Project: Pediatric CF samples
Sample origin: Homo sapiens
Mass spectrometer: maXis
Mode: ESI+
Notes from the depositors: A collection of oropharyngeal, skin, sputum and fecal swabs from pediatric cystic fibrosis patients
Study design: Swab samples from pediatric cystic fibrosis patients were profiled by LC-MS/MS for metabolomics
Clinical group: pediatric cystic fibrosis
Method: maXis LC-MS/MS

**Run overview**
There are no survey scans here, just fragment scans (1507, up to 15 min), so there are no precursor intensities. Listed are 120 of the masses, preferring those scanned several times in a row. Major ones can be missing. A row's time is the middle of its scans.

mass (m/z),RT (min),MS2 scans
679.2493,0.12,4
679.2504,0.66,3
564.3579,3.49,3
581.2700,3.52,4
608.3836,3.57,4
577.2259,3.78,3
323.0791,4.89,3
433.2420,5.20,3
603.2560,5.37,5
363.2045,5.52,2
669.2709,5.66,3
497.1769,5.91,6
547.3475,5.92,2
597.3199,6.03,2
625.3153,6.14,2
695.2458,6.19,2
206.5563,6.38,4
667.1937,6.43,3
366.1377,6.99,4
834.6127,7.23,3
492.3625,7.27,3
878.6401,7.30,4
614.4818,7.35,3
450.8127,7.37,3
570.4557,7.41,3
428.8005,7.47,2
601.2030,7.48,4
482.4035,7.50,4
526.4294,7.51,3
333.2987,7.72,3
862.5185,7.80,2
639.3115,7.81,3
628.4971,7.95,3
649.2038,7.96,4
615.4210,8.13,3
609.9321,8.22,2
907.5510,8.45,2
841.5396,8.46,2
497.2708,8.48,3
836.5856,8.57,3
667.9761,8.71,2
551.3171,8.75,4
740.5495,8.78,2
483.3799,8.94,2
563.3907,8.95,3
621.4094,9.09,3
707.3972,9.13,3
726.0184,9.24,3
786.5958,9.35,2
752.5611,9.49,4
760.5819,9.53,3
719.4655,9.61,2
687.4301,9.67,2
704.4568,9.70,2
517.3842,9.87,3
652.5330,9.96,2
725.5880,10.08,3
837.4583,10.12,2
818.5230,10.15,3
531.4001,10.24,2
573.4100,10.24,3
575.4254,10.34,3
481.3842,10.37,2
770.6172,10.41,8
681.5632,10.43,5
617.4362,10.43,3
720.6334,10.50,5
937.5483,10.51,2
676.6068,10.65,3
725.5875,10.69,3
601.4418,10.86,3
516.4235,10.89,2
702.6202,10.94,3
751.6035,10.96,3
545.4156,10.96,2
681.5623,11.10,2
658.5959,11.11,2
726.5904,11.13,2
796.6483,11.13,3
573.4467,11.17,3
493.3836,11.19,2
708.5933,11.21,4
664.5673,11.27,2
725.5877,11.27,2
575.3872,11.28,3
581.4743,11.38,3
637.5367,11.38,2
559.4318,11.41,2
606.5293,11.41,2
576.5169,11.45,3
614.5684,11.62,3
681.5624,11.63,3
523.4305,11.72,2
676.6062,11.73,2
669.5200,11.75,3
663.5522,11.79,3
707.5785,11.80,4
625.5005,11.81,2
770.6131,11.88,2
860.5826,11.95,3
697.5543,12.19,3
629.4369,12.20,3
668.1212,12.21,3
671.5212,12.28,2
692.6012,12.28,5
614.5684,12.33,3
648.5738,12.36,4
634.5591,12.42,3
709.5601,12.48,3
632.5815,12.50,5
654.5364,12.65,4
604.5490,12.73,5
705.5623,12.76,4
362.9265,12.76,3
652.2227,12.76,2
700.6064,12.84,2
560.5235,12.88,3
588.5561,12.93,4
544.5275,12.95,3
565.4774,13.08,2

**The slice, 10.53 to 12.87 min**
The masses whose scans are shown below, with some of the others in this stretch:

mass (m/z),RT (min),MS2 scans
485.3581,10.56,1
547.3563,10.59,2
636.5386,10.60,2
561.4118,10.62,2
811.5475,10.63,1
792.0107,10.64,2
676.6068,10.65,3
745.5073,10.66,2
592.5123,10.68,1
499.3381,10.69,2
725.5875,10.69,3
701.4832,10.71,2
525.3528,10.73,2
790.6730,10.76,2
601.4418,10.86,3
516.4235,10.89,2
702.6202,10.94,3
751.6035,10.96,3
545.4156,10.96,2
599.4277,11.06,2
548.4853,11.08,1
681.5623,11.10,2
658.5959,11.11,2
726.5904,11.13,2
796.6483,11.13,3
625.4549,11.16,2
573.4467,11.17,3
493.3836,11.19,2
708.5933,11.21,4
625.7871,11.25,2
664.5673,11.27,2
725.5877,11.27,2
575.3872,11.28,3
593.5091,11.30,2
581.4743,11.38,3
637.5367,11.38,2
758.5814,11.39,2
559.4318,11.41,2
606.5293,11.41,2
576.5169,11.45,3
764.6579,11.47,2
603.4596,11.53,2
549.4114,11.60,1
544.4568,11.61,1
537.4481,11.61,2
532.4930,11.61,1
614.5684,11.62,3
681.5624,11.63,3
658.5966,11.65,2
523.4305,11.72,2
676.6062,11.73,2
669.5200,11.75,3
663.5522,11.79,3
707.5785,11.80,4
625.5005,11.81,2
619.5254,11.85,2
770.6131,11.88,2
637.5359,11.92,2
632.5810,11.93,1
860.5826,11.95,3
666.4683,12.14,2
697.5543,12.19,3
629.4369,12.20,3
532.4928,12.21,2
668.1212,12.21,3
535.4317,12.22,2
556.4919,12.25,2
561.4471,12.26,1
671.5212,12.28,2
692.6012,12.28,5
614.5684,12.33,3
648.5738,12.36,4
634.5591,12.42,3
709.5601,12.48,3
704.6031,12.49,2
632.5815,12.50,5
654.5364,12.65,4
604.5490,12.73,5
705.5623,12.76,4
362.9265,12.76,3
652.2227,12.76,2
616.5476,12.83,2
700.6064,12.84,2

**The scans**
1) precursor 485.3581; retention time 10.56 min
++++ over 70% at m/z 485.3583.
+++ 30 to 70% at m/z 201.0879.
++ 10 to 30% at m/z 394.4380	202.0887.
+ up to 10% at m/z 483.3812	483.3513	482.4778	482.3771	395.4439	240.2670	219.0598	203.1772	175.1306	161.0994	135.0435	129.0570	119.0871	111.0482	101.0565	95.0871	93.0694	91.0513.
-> C29H50NaO4+; most likely C29H50O4 as [M+Na]+. No structure assigned. Another ion of the same compound would help confirm this.
Peak formulas, by exact mass:
93.0694 = C7H9+
135.0435 = C8H7O2+
201.0879 = C11H14NaO2+
485.3583 = precursor

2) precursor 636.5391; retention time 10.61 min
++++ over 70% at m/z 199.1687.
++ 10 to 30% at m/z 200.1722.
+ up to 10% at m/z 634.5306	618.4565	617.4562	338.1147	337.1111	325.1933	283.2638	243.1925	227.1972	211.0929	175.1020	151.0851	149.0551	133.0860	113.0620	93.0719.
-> Tentative composition C35H74NO8+.
Peak formulas, by exact mass:
199.1687 = C12H23O2+
283.2638 = C18H35O2+

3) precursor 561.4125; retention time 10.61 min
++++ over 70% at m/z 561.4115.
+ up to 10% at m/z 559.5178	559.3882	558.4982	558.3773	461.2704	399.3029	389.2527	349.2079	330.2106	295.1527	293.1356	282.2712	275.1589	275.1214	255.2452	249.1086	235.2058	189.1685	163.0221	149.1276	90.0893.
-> Tentative composition C34H57O6+. This scan alone may not settle the call.

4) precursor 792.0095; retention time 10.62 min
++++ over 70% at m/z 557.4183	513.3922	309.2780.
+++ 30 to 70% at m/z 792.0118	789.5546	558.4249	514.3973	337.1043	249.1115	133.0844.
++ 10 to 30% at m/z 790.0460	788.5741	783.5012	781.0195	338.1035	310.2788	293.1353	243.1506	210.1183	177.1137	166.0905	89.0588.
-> Small ions: 89.0588 C4H9O2+. Formula: undetermined. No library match.

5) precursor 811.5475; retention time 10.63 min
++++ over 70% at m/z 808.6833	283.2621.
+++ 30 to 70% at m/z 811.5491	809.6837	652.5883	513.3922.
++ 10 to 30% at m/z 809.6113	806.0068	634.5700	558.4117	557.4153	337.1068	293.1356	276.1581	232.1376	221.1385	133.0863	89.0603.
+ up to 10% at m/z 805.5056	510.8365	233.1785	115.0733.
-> Small ions: 133.0863 C6H13O3+, 89.0603 C4H9O2+. Formula: undetermined. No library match.

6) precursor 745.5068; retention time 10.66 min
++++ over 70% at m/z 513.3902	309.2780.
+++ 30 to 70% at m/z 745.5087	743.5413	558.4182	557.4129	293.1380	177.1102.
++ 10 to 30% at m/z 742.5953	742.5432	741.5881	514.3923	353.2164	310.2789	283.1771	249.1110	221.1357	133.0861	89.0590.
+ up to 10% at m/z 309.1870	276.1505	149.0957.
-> Small ions: 149.0957 C10H13O+, 133.0861 C6H13O3+, 89.0590 C4H9O2+. Formula: undetermined. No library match.

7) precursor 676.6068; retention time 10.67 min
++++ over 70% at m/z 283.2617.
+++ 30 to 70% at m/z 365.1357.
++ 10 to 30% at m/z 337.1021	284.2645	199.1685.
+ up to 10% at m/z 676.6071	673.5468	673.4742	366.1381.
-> [M+NH4]+ of C39H78O7; probably CCCCCCCCCCCCCCCC(=O)OCCOCCOCCOCCOCCOCCCCCCCCCCCCC or a near isomer.
Peak formulas, by exact mass:
199.1685 = C12H23O2+
283.2617 = C18H35O2+
676.6071 = precursor

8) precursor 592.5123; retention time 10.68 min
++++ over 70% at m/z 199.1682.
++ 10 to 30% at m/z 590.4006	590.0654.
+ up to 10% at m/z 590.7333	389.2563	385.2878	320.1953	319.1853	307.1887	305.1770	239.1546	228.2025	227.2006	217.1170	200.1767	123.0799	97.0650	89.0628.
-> Tentative formulas, best first: C33H70NO7+ 0.33. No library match.

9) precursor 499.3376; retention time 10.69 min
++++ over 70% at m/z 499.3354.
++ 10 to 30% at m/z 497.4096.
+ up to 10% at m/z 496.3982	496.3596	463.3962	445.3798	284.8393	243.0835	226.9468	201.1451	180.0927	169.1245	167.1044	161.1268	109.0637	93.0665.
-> Tentative composition C29H48NaO5+. Another ion of the same compound would help confirm this.

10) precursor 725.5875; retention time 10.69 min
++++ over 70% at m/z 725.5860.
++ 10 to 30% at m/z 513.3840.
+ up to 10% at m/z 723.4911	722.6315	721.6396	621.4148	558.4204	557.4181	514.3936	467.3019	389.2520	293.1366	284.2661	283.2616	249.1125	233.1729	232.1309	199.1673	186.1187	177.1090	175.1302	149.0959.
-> Tentative composition C41H82NaO8+. Another ion of the same compound would help confirm this.

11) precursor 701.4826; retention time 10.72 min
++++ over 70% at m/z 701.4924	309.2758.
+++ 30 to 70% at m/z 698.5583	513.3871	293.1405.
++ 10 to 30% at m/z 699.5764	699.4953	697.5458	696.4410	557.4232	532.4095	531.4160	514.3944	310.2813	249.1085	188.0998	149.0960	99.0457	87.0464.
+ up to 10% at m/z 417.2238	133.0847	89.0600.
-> Small ions: 149.0960 C10H13O+, 89.0600 C4H9O2+. Formula: undetermined. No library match.

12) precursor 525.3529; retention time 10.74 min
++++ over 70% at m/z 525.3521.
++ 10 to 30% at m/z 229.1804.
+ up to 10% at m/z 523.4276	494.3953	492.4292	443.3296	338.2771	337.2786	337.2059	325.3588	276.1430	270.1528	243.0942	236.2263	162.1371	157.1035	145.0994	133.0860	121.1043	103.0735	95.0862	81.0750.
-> Tentative composition C31H50NaO5+. This scan alone may not settle the call.

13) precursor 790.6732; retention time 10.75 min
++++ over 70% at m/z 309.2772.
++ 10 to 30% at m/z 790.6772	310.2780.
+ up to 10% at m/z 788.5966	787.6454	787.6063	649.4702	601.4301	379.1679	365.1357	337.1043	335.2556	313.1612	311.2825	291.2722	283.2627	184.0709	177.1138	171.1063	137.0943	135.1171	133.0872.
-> C45H92NO9+; most likely C45H88O9 as [M+NH4]+. No structure assigned. This scan alone may not settle the call.
Peak formulas, by exact mass:
309.2772 = C20H37O2+
335.2556 = C21H35O3+
790.6772 = precursor
Candidates for C45H88O9 [M+NH4]+, with the chance of each:
CCCCCCCCC=CCCCCCCCC(=O)OCCOCCOCCOCCOCCOCCOCCOCCCCCCCCCCCCC (in silico), p=0.15
other, p=0.85

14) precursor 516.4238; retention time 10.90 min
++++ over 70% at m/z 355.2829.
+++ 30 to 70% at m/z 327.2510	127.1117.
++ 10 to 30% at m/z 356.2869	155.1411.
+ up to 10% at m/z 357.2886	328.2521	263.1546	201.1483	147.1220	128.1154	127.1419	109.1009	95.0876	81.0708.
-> C29H58NO6+; most likely C29H54O6 as [M+NH4]+. No structure assigned. Likely class: Glycerolipids. This scan alone may not settle the call.
Peak formulas, by exact mass:
109.1009 = C8H13+
127.1117 = C8H15O+
201.1483 = C11H21O3+
327.2510 = C19H35O4+
355.2829 = C21H39O4+

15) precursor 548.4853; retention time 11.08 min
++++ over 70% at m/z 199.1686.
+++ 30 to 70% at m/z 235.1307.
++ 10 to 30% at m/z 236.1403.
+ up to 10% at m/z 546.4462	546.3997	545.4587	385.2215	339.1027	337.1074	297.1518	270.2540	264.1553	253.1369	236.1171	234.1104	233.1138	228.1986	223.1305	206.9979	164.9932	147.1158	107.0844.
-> Small ions: 147.1158 C11H15+, 107.0844 C8H11+. Formula: undetermined. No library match.

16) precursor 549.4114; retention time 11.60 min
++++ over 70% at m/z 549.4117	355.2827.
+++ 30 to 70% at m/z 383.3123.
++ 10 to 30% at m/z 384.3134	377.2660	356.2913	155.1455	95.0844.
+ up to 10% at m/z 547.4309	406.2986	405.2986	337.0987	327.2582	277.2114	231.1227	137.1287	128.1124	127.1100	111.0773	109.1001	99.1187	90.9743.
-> C31H58NaO6+; most likely C31H58O6 as [M+Na]+. No structure assigned. Likely class: Glycerolipids.
Peak formulas, by exact mass:
95.0844 = C7H11+
109.1001 = C8H13+
111.0773 = C5H12NaO+
231.1227 = C11H19O5+
377.2660 = C21H38NaO4+
383.3123 = C21H44NaO4+
549.4117 = precursor

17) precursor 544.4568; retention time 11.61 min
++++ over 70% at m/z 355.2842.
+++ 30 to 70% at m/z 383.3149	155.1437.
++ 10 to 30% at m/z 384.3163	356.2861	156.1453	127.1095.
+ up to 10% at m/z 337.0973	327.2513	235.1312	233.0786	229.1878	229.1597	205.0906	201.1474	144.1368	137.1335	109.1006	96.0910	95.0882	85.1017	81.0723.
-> Comes out with scan 16, and the two masses fit one molecule, C31H58O6, as [M+Na]+ there and [M+NH4]+ here. The ion is then C31H62NO6+.
Peak formulas, by exact mass:
201.1474 = C11H21O3+
355.2842 = C21H39O4+
383.3149 = C23H43O4+

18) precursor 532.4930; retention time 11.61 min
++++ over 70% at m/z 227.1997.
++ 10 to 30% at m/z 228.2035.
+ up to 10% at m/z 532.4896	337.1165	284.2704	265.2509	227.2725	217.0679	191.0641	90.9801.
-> C31H66NO5+; most likely C31H62O5 as [M+NH4]+. No structure assigned. Likely class: Fatty Acyls.
Peak formulas, by exact mass:
227.1997 = C14H27O2+
532.4896 = precursor
Candidates for C31H62O5 [M+NH4]+, with the chance of each:
2-[2-(2-tridecoxyethoxy)ethoxy]ethyl dodecanoate, CCCCCCCCCCCCCOCCOCCOCCOC(=O)CCCCCCCCCCC, p=0.35
other, p=0.65

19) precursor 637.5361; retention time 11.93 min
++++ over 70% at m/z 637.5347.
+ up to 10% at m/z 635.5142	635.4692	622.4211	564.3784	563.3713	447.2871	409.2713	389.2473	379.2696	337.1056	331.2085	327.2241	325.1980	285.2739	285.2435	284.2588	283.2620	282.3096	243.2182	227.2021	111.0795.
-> Tentative composition C39H73O6+. This scan alone may not settle the call.

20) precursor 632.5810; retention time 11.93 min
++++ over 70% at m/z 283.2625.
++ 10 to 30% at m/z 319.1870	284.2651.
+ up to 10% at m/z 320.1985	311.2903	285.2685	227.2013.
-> [M+NH4]+ of C37H74O6; a weak lead is CCCCCCCCCCCCCCCC(=O)OCCOCCOCCOCCOCCCCCCCCCCCCC or something close to it. Likely class: Fatty Acyls.
Peak formulas, by exact mass:
283.2625 = C18H35O2+
Candidates for C37H74O6 [M+NH4]+, with the chance of each:
CCCCCCCCCCCCCCCC(=O)OCCOCCOCCOCCOCCCCCCCCCCCCC, p=0.39
other, p=0.61

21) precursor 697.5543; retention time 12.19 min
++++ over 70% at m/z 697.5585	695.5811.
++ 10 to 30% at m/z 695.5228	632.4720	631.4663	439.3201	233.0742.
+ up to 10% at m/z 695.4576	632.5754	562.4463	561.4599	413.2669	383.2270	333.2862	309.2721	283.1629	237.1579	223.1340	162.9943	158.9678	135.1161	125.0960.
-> Small ions: 135.1161 C10H15+, 125.0960 C8H13O+. Formula: undetermined. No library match.

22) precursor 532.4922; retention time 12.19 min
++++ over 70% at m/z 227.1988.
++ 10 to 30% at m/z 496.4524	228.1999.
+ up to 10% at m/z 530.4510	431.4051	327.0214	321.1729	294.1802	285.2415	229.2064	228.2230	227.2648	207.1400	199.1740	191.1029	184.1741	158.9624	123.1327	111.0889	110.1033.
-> [M+NH4]+ of C31H62O5; a weak lead is 2-[2-(2-tridecoxyethoxy)ethoxy]ethyl dodecanoate, CCCCCCCCCCCCCOCCOCCOCCOC(=O)CCCCCCCCCCC or something close to it. Likely class: Fatty Acyls. This scan alone may not settle the call.
Peak formulas, by exact mass:
227.1988 = C14H27O2+
285.2415 = C17H33O3+

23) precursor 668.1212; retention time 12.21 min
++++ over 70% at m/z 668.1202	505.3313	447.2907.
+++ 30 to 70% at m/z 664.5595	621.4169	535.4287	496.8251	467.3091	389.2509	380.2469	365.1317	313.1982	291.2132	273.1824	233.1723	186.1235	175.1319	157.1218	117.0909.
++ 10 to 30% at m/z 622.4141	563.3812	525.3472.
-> Small ions: 157.1218 C9H17O2+, 117.0909 C6H13O2+. Formula: undetermined. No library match.

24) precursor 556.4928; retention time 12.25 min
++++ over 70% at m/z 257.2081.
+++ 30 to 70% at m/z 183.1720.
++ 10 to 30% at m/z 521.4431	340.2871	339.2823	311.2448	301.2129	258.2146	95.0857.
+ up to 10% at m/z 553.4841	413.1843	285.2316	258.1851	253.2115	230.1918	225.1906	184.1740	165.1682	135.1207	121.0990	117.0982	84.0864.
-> The ion is C33H66NO5+. Much of the strong signal is not assigned to this ion.

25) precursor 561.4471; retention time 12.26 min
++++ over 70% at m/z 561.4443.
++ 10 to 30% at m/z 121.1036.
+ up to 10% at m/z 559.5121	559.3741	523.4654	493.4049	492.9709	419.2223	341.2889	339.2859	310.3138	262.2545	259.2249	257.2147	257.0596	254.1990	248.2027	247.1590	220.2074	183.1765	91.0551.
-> The ion is C33H62NaO5+. Another ion of the same compound would help confirm this.

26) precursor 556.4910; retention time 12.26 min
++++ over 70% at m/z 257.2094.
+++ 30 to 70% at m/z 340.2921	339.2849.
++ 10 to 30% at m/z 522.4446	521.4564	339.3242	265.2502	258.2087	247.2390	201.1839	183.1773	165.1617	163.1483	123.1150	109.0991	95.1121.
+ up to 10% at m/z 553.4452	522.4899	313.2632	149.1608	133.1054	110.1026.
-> C33H66NO5+; most likely C33H62O5 as [M+NH4]+. No structure assigned.

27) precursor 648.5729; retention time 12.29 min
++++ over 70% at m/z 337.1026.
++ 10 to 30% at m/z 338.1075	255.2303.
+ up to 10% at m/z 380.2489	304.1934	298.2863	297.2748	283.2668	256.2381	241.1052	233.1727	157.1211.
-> Tentative formulas, best first: C41H78NO2S+ 0.66. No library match.

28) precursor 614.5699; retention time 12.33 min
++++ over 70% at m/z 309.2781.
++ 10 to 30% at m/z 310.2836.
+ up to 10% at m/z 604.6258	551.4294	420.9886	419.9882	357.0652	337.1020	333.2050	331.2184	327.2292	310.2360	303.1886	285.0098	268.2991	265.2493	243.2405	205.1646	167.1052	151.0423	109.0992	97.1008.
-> Tentative composition C37H76NO5+.
Peak formulas, by exact mass:
167.1052 = C10H15O2+
309.2781 = C20H37O2+

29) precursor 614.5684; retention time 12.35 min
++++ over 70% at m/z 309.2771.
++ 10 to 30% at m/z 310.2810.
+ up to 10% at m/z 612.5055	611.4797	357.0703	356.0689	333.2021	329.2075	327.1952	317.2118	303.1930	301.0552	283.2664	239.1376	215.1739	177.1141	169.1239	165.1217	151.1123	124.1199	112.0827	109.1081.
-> Tentative composition C37H76NO5+.
Peak formulas, by exact mass:
151.1123 = C10H15O+
309.2771 = C20H37O2+

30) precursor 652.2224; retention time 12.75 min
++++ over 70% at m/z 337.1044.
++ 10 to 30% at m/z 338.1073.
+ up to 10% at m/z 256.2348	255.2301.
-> Tentative formulas, best first: C30H38NO15+ 0.75. If C30H38NO15+: peaks explained: 337.1044 C20H17O5+, 255.2301 C16H31O2+. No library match.

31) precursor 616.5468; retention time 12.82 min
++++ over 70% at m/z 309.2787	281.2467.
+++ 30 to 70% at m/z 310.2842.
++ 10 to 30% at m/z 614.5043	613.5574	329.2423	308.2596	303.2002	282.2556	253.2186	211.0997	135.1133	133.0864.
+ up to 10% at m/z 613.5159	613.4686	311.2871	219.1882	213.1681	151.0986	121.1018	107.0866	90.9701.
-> Tentative formulas, best first: C36H74NO6+ 0.17. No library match.

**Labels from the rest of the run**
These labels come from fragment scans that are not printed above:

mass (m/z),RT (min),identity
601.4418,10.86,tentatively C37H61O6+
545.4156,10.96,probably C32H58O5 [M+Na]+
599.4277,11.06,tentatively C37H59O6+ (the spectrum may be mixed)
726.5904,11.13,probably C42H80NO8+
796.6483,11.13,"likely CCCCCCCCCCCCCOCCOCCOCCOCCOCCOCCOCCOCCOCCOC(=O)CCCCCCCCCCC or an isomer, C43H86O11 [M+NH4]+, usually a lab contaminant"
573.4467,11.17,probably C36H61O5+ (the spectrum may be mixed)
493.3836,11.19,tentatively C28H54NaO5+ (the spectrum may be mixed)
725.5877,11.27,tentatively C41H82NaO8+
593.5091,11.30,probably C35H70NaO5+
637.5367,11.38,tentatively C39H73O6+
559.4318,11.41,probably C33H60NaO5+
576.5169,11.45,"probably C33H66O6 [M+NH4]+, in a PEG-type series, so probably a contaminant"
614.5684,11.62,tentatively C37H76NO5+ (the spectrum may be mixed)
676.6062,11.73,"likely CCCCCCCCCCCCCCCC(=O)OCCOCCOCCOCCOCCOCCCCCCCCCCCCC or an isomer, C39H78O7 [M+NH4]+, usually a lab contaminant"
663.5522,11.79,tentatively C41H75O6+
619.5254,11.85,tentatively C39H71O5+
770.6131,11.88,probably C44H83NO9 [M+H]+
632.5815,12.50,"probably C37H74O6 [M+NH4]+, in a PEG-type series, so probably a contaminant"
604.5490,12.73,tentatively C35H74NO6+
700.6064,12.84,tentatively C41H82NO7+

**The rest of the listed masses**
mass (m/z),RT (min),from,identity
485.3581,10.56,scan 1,probably C29H50O4 [M+Na]+
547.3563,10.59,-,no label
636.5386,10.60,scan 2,tentatively C35H74NO8+
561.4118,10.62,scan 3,tentatively C34H57O6+
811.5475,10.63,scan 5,no label
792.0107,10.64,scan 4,no label
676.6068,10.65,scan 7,"likely CCCCCCCCCCCCCCCC(=O)OCCOCCOCCOCCOCCOCCCCCCCCCCCCC or an isomer, C39H78O7 [M+NH4]+, usually a lab contaminant"
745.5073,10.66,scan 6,no label
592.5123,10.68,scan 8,no label
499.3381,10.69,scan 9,tentatively C29H48NaO5+
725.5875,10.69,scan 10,tentatively C41H82NaO8+
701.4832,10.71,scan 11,no label
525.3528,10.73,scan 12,tentatively C31H50NaO5+
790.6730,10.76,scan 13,probably C45H88O9 [M+NH4]+
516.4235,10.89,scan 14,probably C29H54O6 [M+NH4]+
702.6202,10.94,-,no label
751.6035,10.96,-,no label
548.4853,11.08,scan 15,no label
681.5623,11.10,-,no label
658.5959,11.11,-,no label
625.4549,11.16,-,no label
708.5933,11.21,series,"likely a PEG-type polymer or detergent, one of a series 44.026 Da apart in neutral mass"
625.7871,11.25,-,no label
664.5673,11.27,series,"likely a PEG-type polymer or detergent, one of a series 44.026 Da apart in neutral mass"
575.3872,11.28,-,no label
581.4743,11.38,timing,"probably [M+Na]+ of the molecule that gives 576.5169 (C33H66O6), in a PEG-type series, so probably a contaminant"
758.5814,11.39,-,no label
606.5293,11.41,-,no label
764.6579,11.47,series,"likely a PEG-type polymer or detergent, one of a series 44.026 Da apart in neutral mass"
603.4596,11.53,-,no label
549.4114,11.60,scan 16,probably C31H58O6 [M+Na]+
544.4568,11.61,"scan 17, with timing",probably [M+NH4]+ of the molecule that gives 549.4114 (C31H58O6)
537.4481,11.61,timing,probably [M+Na]+ of the molecule that gives 532.4930 (C31H62O5)
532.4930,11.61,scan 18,probably C31H62O5 [M+NH4]+
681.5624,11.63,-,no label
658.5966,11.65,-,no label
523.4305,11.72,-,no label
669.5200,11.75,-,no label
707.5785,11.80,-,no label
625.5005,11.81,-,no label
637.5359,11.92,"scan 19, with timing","tentatively C39H73O6+, though it may just be [M+Na]+ of the molecule that gives 632.5810 (C37H74O6), usually a lab contaminant"
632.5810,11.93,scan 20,"tentatively CCCCCCCCCCCCCCCC(=O)OCCOCCOCCOCCOCCCCCCCCCCCCC or an isomer, C37H74O6 [M+NH4]+, usually a lab contaminant"
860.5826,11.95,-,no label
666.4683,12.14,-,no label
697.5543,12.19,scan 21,no label
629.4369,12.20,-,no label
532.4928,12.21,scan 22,"tentatively 2-[2-(2-tridecoxyethoxy)ethoxy]ethyl dodecanoate or an isomer, C31H62O5 [M+NH4]+, usually a lab contaminant"
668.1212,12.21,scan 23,no label
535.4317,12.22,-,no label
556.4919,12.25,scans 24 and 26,probably C33H62O5 [M+NH4]+
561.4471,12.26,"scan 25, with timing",probably [M+Na]+ of the molecule that gives 556.4919 (C33H62O5)
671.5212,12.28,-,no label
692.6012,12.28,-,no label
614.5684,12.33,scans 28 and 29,tentatively C37H76NO5+
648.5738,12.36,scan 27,no label
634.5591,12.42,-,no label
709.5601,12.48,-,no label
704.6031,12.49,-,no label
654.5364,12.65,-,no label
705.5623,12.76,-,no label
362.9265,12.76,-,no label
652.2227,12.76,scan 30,no label
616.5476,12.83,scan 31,no label

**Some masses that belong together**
- At 11.45 min, 2 masses probably come from one molecule, C33H66O6, in a PEG-type series, so probably a contaminant: 576.5169 [M+NH4]+ and 581.4743 [M+Na]+.
- At 11.60 min, 2 masses probably come from one molecule, C31H58O6: 549.4114 [M+Na]+ and 544.4568 [M+NH4]+.
- At 11.61 min, 2 masses probably come from one molecule, C31H62O5: 532.4930 [M+NH4]+ and 537.4481 [M+Na]+.
- At 12.25 min, 2 masses probably come from one molecule, C33H62O5: 556.4919 [M+NH4]+ and 561.4471 [M+Na]+.